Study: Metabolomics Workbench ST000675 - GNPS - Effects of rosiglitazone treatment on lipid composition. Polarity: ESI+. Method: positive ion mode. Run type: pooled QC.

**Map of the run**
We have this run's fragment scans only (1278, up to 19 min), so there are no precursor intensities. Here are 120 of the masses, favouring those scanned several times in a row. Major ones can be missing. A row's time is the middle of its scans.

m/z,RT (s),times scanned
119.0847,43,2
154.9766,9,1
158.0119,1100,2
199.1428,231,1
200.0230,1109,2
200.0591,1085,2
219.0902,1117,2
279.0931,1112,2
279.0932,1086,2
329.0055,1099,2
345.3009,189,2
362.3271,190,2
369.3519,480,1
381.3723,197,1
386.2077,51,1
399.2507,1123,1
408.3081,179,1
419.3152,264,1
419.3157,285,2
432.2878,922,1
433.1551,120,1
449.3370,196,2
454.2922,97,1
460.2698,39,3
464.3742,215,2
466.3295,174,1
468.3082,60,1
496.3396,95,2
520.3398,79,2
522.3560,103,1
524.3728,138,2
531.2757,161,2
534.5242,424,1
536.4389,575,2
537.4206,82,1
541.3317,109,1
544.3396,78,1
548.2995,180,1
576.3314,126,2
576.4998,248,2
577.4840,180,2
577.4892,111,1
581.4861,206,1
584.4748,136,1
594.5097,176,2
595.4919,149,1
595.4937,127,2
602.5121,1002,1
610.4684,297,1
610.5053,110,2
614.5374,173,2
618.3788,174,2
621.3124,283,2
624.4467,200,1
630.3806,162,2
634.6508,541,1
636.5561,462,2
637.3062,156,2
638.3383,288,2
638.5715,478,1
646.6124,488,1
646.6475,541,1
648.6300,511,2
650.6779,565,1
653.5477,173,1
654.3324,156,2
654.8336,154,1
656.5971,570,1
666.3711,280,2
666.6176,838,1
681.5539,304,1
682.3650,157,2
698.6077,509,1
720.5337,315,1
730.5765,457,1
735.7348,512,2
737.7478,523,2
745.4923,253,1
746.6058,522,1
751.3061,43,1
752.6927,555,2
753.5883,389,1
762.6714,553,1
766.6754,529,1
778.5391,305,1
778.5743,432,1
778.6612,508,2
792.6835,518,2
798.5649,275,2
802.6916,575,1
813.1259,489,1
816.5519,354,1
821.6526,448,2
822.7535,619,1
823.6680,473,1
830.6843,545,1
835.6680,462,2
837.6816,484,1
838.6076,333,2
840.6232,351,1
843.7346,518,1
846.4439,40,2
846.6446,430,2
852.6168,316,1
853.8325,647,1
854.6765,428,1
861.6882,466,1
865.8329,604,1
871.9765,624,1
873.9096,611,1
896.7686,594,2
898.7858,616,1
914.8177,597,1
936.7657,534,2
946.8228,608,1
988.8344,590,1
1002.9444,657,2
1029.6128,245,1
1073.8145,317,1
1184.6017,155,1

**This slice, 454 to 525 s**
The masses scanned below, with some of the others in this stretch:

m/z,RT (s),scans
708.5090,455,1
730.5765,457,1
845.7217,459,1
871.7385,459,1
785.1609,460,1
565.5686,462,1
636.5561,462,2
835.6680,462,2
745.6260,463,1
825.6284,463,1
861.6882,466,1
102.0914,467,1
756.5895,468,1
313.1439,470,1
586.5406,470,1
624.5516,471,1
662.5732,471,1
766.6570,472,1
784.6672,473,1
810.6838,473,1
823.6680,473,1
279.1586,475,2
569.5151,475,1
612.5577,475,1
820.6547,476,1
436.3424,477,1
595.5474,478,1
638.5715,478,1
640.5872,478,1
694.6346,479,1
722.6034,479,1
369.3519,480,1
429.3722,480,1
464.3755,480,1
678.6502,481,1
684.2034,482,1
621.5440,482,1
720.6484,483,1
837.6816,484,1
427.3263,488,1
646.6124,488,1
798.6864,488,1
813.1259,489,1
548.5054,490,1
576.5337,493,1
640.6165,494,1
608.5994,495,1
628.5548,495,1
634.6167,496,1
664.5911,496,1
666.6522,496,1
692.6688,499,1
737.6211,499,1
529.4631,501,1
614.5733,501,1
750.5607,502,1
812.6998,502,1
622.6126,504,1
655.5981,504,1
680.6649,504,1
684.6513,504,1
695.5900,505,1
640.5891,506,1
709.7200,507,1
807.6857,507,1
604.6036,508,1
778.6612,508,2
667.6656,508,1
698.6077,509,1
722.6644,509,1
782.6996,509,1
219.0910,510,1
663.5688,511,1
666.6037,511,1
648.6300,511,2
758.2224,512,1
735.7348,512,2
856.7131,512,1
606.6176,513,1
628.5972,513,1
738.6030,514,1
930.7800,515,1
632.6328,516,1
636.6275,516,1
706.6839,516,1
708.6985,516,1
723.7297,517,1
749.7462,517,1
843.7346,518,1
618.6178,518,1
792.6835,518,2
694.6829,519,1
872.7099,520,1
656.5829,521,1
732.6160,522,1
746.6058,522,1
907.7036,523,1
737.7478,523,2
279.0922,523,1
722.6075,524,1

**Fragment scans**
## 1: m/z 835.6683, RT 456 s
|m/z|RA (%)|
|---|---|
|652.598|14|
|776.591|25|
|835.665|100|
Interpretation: Likely formula C47H93N2O6P ([M+Na]+, ion C47H93N2NaO6P+). Estimated probability 0.75.
Assigned peaks: 776.591 = C44H84NNaO6P+; 835.665 = C47H93N2NaO6P+ precursor

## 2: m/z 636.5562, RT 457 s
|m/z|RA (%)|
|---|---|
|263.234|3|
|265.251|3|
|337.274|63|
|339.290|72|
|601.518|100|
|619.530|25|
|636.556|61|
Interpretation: [M+NH4]+ of DG 18:1_18:2, C39H70O5 (rule-based lipid annotation). Double-bond positions are not determined.
Assigned peaks: 337.274 = C21H37O3+; 339.290 = C21H39O3+; 601.518 = C39H69O4+; 619.530 = C39H71O5+; 636.556 = C39H74NO5+ precursor

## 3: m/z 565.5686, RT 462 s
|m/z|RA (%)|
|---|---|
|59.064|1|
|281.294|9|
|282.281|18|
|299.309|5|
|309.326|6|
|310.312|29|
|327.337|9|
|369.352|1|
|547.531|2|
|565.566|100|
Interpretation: [M+H]+ of C36H72N2O2; probably N-[2-(hexadecanoylamino)ethyl]octadecanamide, CCCCCCCCCCCCCCCCCC(=O)NCCNC(=O)CCCCCCCCCCCCCCC or a near isomer. Estimated probability 0.73. Class: Fatty Acyls.
Assigned peaks: 281.294 = C18H37N2+; 282.281 = C18H36NO+; 309.326 = C20H41N2+; 310.312 = C20H40NO+; 327.337 = C20H43N2O+; 565.566 = C36H73N2O2+ precursor

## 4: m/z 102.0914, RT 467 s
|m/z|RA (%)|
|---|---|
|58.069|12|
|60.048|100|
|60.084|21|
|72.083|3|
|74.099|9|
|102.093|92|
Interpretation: Best ion formula, uncertain: C5H12NO+.

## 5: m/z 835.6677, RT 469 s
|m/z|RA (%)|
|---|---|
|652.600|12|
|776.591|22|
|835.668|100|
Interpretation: Likely formula C47H93N2O6P ([M+Na]+, ion C47H93N2NaO6P+). Estimated probability 0.75.
Assigned peaks: 776.591 = C44H84NNaO6P+; 835.668 = C47H93N2NaO6P+ precursor

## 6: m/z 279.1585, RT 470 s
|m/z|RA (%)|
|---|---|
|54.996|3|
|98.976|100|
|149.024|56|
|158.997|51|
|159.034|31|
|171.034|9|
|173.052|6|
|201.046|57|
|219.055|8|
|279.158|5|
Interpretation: Reads as calcium adduct ion (CaC10H27N2O4+). Estimated probability 0.73.

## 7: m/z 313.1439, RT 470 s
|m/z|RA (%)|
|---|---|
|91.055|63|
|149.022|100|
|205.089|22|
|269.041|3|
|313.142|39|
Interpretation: Ion formula C19H21O4+; adduct and structure open. A better scan would help confirm this.

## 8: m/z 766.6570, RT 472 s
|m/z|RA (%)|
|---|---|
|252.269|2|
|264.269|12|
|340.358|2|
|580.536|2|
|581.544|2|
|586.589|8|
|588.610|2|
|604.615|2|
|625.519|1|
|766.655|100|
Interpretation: Probably HexCer 40:1;O2, C46H89NO8, as [M+H-H2O]+. Estimated probability 0.81.
Assigned peaks: 252.269 = C17H34N+; 264.269 = C18H34N+; 340.358 = C22H46NO+; 588.610 = C40H78NO+; 766.655 = C46H88NO7+ precursor

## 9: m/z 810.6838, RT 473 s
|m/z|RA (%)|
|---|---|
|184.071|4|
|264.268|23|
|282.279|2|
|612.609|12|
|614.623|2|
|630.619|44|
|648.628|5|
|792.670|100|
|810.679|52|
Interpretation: A weak lead: HexCer 42:2;O2, C48H91NO8, [M+H]+. Estimated probability 0.55.
Assigned peaks: 264.268 = C18H34N+; 612.609 = C42H78NO+; 630.619 = C42H80NO2+; 648.628 = C42H82NO3+; 792.670 = C48H90NO7+; 810.679 = C48H92NO8+ precursor

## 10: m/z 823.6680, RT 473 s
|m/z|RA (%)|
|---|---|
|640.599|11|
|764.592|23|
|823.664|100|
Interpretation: Lipid SM 41:1;O2 (C46H93N2O6P, [M+Na]+); chains and positions are not fixed. Estimated probability 0.95.
Assigned peaks: 764.592 = C43H84NNaO6P+; 823.664 = C46H93N2NaO6P+ precursor

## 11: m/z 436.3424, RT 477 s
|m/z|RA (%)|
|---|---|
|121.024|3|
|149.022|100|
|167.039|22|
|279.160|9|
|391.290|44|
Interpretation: Best ion formula, uncertain: C26H46NO4+. The call may need more than this one scan.

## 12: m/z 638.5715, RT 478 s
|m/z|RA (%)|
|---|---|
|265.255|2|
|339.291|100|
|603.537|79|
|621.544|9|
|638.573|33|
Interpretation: Lipid: DG 18:1_18:1 (C39H72O5, [M+NH4]+).
Assigned peaks: 339.291 = C21H39O3+; 603.537 = C39H71O4+; 621.544 = C39H73O5+; 638.573 = C39H76NO5+ precursor

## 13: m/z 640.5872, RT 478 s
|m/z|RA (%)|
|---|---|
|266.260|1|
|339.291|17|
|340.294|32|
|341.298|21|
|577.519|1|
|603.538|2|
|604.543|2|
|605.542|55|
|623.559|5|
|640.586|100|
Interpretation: Ion formula C39H78NO5+; adduct and structure open. A better scan would help confirm this.

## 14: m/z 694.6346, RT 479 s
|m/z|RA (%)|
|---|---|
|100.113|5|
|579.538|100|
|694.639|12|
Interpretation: Best ion formula, uncertain: C43H84NO5+. Estimated probability 0.70.
Assigned peaks: 100.113 = C6H14N+; 694.639 = C43H84NO5+ precursor

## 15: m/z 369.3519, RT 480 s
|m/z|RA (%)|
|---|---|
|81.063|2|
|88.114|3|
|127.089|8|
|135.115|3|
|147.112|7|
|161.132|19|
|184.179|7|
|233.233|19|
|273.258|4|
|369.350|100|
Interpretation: Best ion formula, uncertain: C27H45+.

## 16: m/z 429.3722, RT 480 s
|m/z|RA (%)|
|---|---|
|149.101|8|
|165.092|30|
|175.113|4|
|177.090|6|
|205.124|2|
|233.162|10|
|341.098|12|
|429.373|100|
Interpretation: Ion formula C29H49O2+; adduct and structure open.

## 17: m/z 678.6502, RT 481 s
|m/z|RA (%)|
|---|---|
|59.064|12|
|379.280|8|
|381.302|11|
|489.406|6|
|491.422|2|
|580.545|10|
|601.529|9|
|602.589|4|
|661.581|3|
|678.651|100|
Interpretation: Unknown.

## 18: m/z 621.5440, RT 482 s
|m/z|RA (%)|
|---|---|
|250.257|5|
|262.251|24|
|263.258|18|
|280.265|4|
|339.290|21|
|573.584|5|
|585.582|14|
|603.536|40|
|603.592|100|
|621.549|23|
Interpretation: Elutes with scan 12, and together they fit one molecule, C39H72O5, as [M+NH4]+ there and [M+H]+ here. So this ion is probably C39H73O5+.

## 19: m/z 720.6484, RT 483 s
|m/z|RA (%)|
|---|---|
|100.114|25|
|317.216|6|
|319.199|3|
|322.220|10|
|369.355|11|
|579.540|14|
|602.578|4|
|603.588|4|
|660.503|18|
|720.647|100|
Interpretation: Best ion formula, uncertain: C45H86NO5+. A better scan would help confirm this.

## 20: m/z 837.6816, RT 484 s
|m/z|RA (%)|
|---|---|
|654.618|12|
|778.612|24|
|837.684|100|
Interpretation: Lipid SM 42:1;O2 (C47H95N2O6P, [M+Na]+); chains and positions are not fixed. Estimated probability 0.94.
Assigned peaks: 778.612 = C44H86NNaO6P+; 837.684 = C47H95N2NaO6P+ precursor

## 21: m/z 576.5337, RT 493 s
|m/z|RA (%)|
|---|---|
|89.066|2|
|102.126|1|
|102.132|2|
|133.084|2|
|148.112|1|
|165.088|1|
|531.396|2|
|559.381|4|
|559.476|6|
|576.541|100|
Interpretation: By mass alone: 148.112 C10H14N+.

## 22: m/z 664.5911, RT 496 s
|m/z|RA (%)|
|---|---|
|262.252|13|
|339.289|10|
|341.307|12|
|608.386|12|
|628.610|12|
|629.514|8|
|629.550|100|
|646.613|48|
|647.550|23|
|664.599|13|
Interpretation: Best ion formula, uncertain: C41H78NO5+.
Assigned peaks: 262.252 = C18H32N+; 339.289 = C21H39O3+; 341.307 = C21H41O3+; 629.550 = C41H73O4+

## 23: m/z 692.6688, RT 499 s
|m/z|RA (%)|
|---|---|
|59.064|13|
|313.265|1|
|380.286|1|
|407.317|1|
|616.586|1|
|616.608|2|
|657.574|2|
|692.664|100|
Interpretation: Likely inorganic or metal-containing ion. A better scan would help confirm this. Estimated probability 0.52.

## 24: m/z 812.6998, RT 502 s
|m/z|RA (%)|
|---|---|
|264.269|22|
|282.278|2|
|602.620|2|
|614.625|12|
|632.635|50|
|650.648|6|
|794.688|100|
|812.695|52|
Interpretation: Likely formula C48H93NO8 ([M+H]+, ion C48H94NO8+). Estimated probability 1.00. Class: Sphingolipids.
Assigned peaks: 264.269 = C18H34N+; 614.625 = C42H80NO+; 632.635 = C42H82NO2+; 650.648 = C42H84NO3+; 794.688 = C48H92NO7+; 812.695 = C48H94NO8+ precursor

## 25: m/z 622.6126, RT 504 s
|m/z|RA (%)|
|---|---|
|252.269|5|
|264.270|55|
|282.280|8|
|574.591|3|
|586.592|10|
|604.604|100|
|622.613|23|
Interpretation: ceramide; Cer 18:1;O2/22:0; C40H79NO3; [M+H]+. Double-bond positions are not determined.
Assigned peaks: 252.269 = C17H34N+; 264.270 = C18H34N+; 282.280 = C18H36NO+; 586.592 = C40H76NO+; 604.604 = C40H78NO2+; 622.613 = C40H80NO3+ precursor

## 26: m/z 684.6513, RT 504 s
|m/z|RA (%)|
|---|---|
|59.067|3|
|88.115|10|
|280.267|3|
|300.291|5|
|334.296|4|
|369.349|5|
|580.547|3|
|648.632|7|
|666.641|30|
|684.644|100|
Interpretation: Neutral losses: H2O to 666.641, 2 H2O to 648.632.

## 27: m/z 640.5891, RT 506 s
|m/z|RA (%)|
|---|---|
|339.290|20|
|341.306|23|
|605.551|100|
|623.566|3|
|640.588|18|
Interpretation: Likely formula C39H74O5 ([M+NH4]+, ion C39H78NO5+). Estimated probability 1.00. Class: Glycerolipids.
Assigned peaks: 339.290 = C21H39O3+; 341.306 = C21H41O3+; 605.551 = C39H73O4+; 640.588 = C39H78NO5+ precursor

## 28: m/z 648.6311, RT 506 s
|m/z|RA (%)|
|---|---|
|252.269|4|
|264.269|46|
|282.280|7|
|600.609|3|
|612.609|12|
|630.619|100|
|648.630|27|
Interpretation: [M+H]+ of Cer 18:1;O2/24:1, C42H81NO3 (rule-based lipid annotation).
Assigned peaks: 252.269 = C17H34N+; 264.269 = C18H34N+; 282.280 = C18H36NO+; 612.609 = C42H78NO+; 630.619 = C42H80NO2+; 648.630 = C42H82NO3+ precursor

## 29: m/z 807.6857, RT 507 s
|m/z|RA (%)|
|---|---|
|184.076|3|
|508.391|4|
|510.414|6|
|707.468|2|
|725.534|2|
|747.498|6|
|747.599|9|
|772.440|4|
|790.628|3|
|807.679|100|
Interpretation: Best ion formula, uncertain: C49H92NO7+. What was isolated is the M+1 isotope of that ion.

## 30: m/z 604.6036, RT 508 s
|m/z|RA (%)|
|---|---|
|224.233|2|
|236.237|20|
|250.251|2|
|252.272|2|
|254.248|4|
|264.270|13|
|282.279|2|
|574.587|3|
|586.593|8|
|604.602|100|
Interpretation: Elutes with scan 25, and the two masses fit one molecule, C40H79NO3, as [M+H]+ there and [M+H-H2O]+ here. So this ion is probably C40H78NO2+.
Assigned peaks: 236.237 = C16H30N+; 254.248 = C16H32NO+; 264.270 = C18H34N+; 282.279 = C18H36NO+; 586.593 = C40H76NO+; 604.602 = C40H78NO2+ precursor

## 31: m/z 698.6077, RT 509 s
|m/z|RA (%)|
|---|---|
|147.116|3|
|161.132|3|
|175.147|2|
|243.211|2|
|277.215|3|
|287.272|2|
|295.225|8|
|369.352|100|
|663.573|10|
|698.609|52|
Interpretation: Likely formula C45H76O4 ([M+NH4]+, ion C45H80NO4+). Estimated probability 0.99. Class: Steroids and steroid derivatives.
Assigned peaks: 295.225 = C18H31O3+; 369.352 = C27H45+; 663.573 = C45H75O3+; 698.609 = C45H80NO4+ precursor

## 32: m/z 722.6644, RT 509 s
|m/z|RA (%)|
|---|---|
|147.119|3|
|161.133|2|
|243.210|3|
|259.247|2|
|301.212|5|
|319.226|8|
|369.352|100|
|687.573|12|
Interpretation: Candidate ion formulas, none certain: C45H88NO5+ 0.64. Top candidate: [M+NH4]+ of C45H84O5. If C45H88NO5+: assigned ions: 369.352 C27H45+, 319.226 C20H31O3+.

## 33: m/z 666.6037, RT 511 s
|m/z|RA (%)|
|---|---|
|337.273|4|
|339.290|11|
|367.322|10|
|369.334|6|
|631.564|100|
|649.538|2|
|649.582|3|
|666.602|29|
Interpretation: Likely formula C41H76O5 ([M+NH4]+, ion C41H80NO5+). Estimated probability 0.98. Class: Glycerolipids.
Assigned peaks: 337.273 = C21H37O3+; 339.290 = C21H39O3+; 367.322 = C23H43O3+; 369.334 = C23H45O3+; 631.564 = C41H75O4+; 666.602 = C41H80NO5+ precursor

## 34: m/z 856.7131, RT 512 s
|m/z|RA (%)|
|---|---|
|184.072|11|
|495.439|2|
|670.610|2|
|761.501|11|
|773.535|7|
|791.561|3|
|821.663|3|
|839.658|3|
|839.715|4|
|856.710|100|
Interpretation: Level 3: PC O-42:2 | C50H98NO7P | [M+H]+. Only the total of carbons and double bonds is known.
Assigned peaks: 184.072 = C5H15NO4P+; 495.439 = C31H59O4+; 856.710 = C50H99NO7P+ precursor

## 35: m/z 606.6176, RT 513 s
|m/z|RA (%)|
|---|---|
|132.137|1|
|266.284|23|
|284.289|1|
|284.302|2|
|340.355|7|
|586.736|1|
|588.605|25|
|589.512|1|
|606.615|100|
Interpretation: Ion formula C40H80NO2+; adduct and structure open. Estimated probability 1.00. Class: Sphingolipids.
Candidates for C40H79NO2 [M+H]+, with the chance of each: N-[(E,2S,3R)-3-hydroxyoctadec-4-en-2-yl]docosanamide, CCCCCCCCCCCCCC=CC(O)C(C)NC(=O)CCCCCCCCCCCCCCCCCCCCC, p=0.43; CCCCCCCCCCCCCC=CC(O)CCNC(=O)CCCCCCCCCCCCCCCCCCCCC (in silico), p=0.03; CCCCCCCCCCCCCC=CCC(CO)NC(=O)CCCCCCCCCCCCCCCCCCCCC (in silico), p=0.03; other, p=0.51
Assigned peaks: 266.284 = C18H36N+; 588.605 = C40H78NO+; 606.615 = C40H80NO2+ precursor

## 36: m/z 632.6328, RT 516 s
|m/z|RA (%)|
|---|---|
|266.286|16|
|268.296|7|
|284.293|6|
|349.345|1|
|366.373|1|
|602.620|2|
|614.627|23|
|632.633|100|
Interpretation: Ion formula C42H82NO2+; adduct and structure open. Estimated probability 1.00.
Assigned peaks: 266.286 = C18H36N+; 366.373 = C24H48NO+; 602.620 = C41H80NO+; 614.627 = C42H80NO+; 632.633 = C42H82NO2+ precursor

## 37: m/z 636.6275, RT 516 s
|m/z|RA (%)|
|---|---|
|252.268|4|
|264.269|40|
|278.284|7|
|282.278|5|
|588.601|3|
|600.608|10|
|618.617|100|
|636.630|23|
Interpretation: Fragments are those of a ceramide. Mass fits Cer 18:1;O2/23:0, C41H81NO3, as [M+H]+.
Assigned peaks: 264.269 = C18H34N+; 278.284 = C19H36N+; 282.278 = C18H36NO+; 600.608 = C41H78NO+; 618.617 = C41H80NO2+; 636.630 = C41H82NO3+ precursor

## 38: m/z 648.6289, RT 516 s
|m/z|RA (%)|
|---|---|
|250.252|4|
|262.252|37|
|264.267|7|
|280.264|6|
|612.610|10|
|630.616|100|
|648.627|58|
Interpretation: Likely formula C42H81NO3 ([M+H]+, ion C42H82NO3+). Estimated probability 0.99. Class: Sphingolipids.
Assigned peaks: 250.252 = C17H32N+; 262.252 = C18H32N+; 280.264 = C18H34NO+; 612.610 = C42H78NO+; 630.616 = C42H80NO2+; 648.627 = C42H82NO3+ precursor

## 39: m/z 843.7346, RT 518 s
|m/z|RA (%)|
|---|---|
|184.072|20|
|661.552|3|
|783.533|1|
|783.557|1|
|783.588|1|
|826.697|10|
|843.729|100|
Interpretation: SM 44:1;O2, C49H99N2O6P, [M+H]+; sphingomyelin by its class-specific fragments. Sum composition; the individual chains are not resolved.
Assigned peaks: 661.552 = C38H78O6P+; 843.729 = C49H100N2O6P+ precursor

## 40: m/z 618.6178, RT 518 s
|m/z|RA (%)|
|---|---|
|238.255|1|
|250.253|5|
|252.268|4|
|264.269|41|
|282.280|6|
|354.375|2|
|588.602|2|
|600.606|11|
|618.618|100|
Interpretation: Appears at about the same time as scan 37, and together they fit one molecule, C41H81NO3, as [M+H]+ there and [M+H-H2O]+ here. The ion is then C41H80NO2+.
Assigned peaks: 250.253 = C17H32N+; 252.268 = C17H34N+; 264.269 = C18H34N+; 282.280 = C18H36NO+; 354.375 = C23H48NO+; 600.606 = C41H78NO+; 618.618 = C41H80NO2+ precursor

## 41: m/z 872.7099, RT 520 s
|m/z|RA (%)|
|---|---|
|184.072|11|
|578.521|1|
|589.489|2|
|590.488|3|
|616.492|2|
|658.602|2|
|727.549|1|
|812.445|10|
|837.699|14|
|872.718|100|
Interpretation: Fragments are those of a phosphatidylcholine. Mass fits PC 42:1, C50H98NO8P, as [M+H]+. Only the total of carbons and double bonds is known.
Assigned peaks: 590.488 = C33H69NO5P+; 837.699 = C50H96NO6P+•; 872.718 = C50H99NO8P+ precursor

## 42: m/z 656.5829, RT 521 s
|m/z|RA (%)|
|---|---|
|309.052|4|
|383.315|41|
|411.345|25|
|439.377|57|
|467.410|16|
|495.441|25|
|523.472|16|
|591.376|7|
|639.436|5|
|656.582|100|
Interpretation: Level 3: TG 36:0 | C39H74O6 | [M+NH4]+. Only the total of carbons and double bonds is known.
Assigned peaks: 383.315 = C23H43O4+; 411.345 = C25H47O4+; 439.377 = C27H51O4+; 467.410 = C29H55O4+; 495.441 = C31H59O4+; 523.472 = C33H63O4+; 656.582 = C39H78NO6+ precursor

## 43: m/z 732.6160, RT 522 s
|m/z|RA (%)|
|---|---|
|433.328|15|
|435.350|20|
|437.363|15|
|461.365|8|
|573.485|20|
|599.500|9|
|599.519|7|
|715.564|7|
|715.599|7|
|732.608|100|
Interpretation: triacylglycerol; TG 42:4; C45H78O6; [M+NH4]+. Sum composition; the individual chains are not resolved.
Assigned peaks: 435.350 = C27H47O4+; 437.363 = C27H49O4+; 461.365 = C29H49O4+; 573.485 = C37H65O4+; 599.519 = C43H67O+; 732.608 = C45H82NO6+ precursor

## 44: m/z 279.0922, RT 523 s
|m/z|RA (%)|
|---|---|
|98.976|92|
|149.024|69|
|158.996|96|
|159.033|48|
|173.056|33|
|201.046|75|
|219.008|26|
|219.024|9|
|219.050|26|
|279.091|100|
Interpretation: Neutral losses: C6H6 to 201.046. By mass alone: 173.056 C6H9N2O4+.

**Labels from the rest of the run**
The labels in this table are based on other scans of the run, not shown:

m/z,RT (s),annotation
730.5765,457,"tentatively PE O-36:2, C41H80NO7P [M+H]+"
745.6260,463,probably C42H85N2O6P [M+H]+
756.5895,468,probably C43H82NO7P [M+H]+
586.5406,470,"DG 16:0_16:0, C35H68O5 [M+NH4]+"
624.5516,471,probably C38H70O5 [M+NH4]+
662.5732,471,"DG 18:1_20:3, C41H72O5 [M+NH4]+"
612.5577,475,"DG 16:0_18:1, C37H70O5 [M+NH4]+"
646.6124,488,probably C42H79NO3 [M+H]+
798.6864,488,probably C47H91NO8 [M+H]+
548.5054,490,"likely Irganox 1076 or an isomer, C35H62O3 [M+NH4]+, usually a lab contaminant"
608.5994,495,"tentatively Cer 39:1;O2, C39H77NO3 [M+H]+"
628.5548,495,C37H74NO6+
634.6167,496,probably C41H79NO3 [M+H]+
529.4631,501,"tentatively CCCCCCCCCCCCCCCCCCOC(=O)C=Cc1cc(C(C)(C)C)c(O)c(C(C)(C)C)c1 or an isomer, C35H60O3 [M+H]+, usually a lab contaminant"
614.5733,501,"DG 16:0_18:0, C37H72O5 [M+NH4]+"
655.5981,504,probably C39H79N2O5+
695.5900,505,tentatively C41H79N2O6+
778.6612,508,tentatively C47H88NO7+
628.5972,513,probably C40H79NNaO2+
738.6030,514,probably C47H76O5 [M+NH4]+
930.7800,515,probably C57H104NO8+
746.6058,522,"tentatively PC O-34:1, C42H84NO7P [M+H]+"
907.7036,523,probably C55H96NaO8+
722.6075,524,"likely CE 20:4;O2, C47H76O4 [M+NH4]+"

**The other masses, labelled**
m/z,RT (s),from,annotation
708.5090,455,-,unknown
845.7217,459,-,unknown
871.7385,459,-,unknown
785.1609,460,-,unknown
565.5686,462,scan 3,"likely N-[2-(hexadecanoylamino)ethyl]octadecanamide or an isomer, C36H72N2O2 [M+H]+, usually a lab contaminant"
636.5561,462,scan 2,"DG 18:1_18:2, C39H70O5 [M+NH4]+"
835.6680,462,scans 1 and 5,probably C47H93N2O6P [M+Na]+
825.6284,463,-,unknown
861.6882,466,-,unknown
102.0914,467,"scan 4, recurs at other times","tentatively C5H12NO+ (perhaps background, or a peak's tail)"
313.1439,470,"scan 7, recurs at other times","probably C19H21O4+ (perhaps background, or a peak's tail)"
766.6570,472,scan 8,"likely HexCer 40:1;O2, C46H89NO8 [M+H-H2O]+"
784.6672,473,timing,probably [M+H]+ of the molecule that gives 766.6570 (likely HexCer 40:1;O2)
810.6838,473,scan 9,"tentatively HexCer 42:2;O2, C48H91NO8 [M+H]+"
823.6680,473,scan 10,"SM 41:1;O2, C46H93N2O6P [M+Na]+"
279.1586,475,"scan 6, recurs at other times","probably a calcium adduct ion (perhaps background, or a peak's tail)"
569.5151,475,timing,probably [M+H]+ of the molecule that gives 586.5406 (DG 16:0_16:0)
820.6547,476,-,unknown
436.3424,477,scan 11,tentatively C26H46NO4+
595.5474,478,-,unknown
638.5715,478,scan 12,"DG 18:1_18:1, C39H72O5 [M+NH4]+"
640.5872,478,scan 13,probably C39H78NO5+
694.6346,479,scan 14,tentatively C43H84NO5+
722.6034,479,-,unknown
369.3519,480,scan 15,tentatively C27H45+
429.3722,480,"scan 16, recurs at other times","probably C29H49O2+ (perhaps background, or a peak's tail)"
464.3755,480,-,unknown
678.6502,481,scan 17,unknown
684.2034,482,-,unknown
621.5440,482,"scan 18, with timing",probably [M+H]+ of the molecule that gives 638.5715 (DG 18:1_18:1)
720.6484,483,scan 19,tentatively C45H86NO5+
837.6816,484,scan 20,"SM 42:1;O2, C47H95N2O6P [M+Na]+"
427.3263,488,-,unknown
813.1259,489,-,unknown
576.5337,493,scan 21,unknown
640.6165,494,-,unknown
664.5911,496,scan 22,tentatively C41H78NO5+
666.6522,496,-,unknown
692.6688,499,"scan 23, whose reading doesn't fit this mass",unknown
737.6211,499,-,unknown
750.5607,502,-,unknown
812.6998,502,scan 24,probably C48H93NO8 [M+H]+
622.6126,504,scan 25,"Cer 18:1;O2/22:0, C40H79NO3 [M+H]+"
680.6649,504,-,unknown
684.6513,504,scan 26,unknown
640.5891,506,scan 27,probably C39H74O5 [M+NH4]+
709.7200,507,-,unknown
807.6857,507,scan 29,perhaps an isotope peak of C49H92NO7+
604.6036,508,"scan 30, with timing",probably [M+H-H2O]+ of the molecule that gives 622.6126 (Cer 18:1;O2/22:0)
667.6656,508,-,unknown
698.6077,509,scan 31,probably C45H76O4 [M+NH4]+
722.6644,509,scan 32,unknown
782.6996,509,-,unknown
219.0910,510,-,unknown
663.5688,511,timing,probably [M+H-H2O]+ of the molecule that gives 698.6077 (C45H76O4)
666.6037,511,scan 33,probably C41H76O5 [M+NH4]+
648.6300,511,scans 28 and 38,"Cer 18:1;O2/24:1, C42H81NO3 [M+H]+"
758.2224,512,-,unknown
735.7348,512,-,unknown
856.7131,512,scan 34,"PC O-42:2, C50H98NO7P [M+H]+"
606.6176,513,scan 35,C40H80NO2+
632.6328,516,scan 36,C42H82NO2+
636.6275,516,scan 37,"Cer 18:1;O2/23:0, C41H81NO3 [M+H]+"
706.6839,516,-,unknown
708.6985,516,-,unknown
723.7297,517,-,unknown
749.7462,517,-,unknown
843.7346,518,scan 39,"SM 44:1;O2, C49H99N2O6P [M+H]+"
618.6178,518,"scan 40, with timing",probably [M+H-H2O]+ of the molecule that gives 636.6275 (Cer 18:1;O2/23:0)
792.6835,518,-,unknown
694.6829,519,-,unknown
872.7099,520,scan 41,"PC 42:1, C50H98NO8P [M+H]+"
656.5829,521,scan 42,"TG 36:0, C39H74O6 [M+NH4]+"
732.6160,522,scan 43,"TG 42:4, C45H78O6 [M+NH4]+"
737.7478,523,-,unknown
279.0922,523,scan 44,unknown

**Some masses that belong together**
- At 470 s, 2 masses probably come from one molecule, DG 16:0_16:0 (C35H68O5): 586.5406 [M+NH4]+ and 569.5151 [M+H]+.
- At 472 s, 2 masses probably come from one molecule, likely HexCer 40:1;O2 (C46H89NO8): 766.6570 [M+H-H2O]+ and 784.6672 [M+H]+.
- At 478 s, 2 masses probably come from one molecule, DG 18:1_18:1 (C39H72O5): 638.5715 [M+NH4]+ and 621.5440 [M+H]+.
- At 504 s, 2 masses probably come from one molecule, Cer 18:1;O2/22:0 (C40H79NO3): 622.6126 [M+H]+ and 604.6036 [M+H-H2O]+.
- At 509 s, 2 masses probably come from one molecule, C45H76O4: 698.6077 [M+NH4]+ and 663.5688 [M+H-H2O]+.
- At 516 s, 2 masses probably come from one molecule, Cer 18:1;O2/23:0 (C41H81NO3): 636.6275 [M+H]+ and 618.6178 [M+H-H2O]+.